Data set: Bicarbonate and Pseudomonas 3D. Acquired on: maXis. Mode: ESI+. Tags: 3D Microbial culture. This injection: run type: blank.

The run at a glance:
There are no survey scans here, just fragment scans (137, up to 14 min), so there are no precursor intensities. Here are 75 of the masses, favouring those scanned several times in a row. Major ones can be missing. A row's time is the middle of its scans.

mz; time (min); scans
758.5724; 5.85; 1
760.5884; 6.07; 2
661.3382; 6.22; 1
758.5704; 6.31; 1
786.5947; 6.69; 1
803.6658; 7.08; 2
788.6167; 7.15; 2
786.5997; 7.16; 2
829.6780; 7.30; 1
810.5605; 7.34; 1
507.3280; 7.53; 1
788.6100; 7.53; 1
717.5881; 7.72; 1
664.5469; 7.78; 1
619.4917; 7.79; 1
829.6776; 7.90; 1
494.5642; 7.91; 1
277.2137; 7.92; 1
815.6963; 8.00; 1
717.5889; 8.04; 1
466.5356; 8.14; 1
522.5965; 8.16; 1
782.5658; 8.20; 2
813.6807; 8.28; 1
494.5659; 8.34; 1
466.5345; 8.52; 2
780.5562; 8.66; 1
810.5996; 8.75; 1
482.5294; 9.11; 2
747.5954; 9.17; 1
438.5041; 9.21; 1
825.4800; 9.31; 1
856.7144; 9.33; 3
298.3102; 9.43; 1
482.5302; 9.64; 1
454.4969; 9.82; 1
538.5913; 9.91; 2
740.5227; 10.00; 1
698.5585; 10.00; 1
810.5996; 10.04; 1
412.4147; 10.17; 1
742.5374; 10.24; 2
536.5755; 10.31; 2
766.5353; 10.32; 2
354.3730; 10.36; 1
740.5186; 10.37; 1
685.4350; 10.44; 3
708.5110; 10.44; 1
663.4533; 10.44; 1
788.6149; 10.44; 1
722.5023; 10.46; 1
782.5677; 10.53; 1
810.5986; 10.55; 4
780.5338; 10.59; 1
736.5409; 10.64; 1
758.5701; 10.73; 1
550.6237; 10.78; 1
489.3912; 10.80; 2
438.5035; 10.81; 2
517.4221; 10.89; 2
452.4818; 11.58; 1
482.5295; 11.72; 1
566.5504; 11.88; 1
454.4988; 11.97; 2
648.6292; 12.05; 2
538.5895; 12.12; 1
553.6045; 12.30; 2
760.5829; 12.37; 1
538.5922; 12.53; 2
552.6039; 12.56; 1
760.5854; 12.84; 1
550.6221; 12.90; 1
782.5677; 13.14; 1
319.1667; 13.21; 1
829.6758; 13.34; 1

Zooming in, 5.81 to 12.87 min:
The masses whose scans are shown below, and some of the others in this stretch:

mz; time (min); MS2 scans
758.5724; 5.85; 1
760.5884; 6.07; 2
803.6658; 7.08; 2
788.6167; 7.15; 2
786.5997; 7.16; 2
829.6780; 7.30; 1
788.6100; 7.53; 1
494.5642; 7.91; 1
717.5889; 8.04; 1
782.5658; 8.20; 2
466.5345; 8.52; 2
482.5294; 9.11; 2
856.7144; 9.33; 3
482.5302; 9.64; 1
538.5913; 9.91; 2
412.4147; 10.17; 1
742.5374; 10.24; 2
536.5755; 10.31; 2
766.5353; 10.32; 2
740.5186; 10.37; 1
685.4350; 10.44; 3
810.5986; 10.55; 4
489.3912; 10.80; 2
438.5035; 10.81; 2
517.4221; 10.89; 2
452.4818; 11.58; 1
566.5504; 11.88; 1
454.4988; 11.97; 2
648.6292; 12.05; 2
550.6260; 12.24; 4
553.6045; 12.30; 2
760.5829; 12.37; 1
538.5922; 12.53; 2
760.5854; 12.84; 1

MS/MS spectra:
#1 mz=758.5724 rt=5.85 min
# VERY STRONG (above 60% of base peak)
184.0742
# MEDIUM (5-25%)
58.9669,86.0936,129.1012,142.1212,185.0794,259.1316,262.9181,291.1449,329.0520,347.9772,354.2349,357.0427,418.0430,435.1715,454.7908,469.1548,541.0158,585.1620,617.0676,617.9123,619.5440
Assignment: Best ion formula, uncertain: C42H81NO8P+.

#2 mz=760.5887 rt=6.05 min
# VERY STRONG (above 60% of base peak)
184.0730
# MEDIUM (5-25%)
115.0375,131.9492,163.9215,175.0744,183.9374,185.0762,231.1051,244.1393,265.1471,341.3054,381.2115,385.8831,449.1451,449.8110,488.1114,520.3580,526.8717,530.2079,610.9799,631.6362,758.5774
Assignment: PC 34:1, C42H82NO8P, [M+H]+; phosphatidylcholine by its class-specific fragments. Sum composition; the individual chains are not resolved.

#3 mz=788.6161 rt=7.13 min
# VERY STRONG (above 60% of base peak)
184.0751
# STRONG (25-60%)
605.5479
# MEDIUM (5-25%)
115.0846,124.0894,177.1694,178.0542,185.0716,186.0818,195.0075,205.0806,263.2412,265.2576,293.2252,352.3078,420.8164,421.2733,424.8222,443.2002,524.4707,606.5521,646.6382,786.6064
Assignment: Probably PC 36:1, C44H86NO8P, as [M+H]+.

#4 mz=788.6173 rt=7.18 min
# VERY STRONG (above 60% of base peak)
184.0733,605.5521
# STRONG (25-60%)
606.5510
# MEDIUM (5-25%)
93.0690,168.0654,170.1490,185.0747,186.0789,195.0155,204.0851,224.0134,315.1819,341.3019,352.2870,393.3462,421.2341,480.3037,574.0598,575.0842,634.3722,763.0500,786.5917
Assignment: phosphatidylcholine; PC 36:1; C44H86NO8P; [M+H]+. Sum composition; the individual chains are not resolved.

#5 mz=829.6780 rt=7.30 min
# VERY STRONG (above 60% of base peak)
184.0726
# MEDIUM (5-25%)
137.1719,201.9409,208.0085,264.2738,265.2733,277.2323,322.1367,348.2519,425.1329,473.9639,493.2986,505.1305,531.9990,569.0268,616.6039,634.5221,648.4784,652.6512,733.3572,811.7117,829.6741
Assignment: Best ion formula, uncertain: C47H94N2O7P+.

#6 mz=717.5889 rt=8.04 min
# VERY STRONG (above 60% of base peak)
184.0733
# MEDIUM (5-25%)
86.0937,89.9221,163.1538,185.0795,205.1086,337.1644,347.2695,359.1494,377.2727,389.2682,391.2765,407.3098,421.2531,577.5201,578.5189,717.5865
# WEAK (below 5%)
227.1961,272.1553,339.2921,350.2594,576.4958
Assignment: sphingomyelin; SM 35:1;O2; C40H81N2O6P; [M+H]+.

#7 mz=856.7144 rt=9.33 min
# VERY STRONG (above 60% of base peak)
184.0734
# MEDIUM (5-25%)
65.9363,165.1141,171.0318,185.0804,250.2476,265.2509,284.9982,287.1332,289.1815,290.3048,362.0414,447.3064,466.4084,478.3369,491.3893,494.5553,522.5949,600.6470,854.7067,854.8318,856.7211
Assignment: Level 3: PC O-42:2 | C50H98NO7P | [M+H]+.

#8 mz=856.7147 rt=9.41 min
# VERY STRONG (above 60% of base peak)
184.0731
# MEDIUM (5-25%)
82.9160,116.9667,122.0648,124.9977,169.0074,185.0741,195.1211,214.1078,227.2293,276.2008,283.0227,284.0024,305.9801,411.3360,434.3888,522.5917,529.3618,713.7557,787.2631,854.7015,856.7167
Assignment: Fragments: 529.3618 C29H54O6P+, 214.1078 C10H16NO4+. ether phosphatidylcholine; PC O-42:2; C50H98NO7P; [M+H]+.

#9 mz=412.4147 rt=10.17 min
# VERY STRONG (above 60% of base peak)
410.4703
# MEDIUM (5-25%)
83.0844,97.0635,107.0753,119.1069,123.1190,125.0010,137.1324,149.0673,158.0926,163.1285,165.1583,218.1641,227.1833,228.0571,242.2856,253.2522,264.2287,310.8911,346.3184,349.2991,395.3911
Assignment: Fragments: 253.2522 C17H33O+, 242.2856 C16H36N+, 137.1324 C10H17+, 119.1069 C6H15O2+, 97.0635 C6H9O+, 83.0844 C6H11+. Best ion formula, uncertain: C26H54NO2+. Much of the strong signal is not assigned to this ion.

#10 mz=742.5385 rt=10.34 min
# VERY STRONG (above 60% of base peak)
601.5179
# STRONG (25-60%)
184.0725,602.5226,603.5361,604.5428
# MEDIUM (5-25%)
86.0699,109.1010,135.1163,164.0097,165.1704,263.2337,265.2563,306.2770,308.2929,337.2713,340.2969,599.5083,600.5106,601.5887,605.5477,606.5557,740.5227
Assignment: The ion is C41H77NO8P+.

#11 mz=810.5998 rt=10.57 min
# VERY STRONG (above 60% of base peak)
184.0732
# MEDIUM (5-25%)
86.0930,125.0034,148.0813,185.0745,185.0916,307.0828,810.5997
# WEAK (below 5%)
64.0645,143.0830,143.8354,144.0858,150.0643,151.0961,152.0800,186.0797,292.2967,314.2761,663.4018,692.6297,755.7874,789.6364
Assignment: phosphatidylcholine; PC 38:4; C46H84NO8P; [M+H]+.

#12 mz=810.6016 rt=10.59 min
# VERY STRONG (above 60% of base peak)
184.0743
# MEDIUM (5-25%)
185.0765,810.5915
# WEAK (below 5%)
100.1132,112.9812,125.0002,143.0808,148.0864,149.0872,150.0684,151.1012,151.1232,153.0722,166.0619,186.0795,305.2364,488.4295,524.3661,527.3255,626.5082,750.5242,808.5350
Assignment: Level 3: PC 38:4 | C46H84NO8P | [M+H]+.

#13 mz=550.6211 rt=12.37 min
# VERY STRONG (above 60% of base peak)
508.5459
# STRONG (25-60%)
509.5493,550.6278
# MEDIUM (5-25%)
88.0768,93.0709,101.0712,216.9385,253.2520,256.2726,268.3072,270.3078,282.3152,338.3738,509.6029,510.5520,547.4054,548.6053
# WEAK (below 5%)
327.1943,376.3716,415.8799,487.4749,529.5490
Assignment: Low-mass fragments fit 101.0712 C4H9N2O+, 93.0709 C7H9+, 88.0768 C4H10NO+. No formula scored well. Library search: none.

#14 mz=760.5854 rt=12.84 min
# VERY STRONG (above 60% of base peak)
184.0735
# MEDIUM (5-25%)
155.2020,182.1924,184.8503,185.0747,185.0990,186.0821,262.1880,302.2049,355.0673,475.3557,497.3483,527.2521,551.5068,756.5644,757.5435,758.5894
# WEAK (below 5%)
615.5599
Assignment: [M+H]+ of PC 34:1, C42H82NO8P (rule-based lipid annotation). Only the total of carbons and double bonds is known.

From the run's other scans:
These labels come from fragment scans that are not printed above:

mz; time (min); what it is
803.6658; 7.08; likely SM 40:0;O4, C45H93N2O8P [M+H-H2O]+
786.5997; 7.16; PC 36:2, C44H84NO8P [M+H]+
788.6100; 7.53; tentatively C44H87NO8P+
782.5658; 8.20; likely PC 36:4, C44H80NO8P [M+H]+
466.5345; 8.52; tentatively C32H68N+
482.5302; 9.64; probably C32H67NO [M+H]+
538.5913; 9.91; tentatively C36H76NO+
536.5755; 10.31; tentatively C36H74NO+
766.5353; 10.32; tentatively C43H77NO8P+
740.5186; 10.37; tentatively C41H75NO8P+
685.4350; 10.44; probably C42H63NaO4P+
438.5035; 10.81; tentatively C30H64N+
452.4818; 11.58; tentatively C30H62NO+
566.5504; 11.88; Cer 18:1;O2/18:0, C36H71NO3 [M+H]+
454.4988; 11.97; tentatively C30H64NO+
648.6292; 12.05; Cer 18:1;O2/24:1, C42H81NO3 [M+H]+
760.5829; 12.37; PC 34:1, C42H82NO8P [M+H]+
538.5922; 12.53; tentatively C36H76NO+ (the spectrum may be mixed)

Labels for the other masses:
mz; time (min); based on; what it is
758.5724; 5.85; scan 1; tentatively C42H81NO8P+
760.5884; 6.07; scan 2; PC 34:1, C42H82NO8P [M+H]+
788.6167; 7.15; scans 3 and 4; likely PC 36:1, C44H86NO8P [M+H]+
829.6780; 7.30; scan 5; tentatively C47H94N2O7P+
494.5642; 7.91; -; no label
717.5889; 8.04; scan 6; SM 35:1;O2, C40H81N2O6P [M+H]+
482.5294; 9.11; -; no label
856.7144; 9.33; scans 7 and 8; PC O-42:2, C50H98NO7P [M+H]+
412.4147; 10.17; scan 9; tentatively C26H54NO2+ (the spectrum may be mixed)
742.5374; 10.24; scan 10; C41H77NO8P+
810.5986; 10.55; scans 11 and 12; PC 38:4, C46H84NO8P [M+H]+
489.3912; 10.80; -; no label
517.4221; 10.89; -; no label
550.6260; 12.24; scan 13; no label
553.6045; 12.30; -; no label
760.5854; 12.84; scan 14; PC 34:1, C42H82NO8P [M+H]+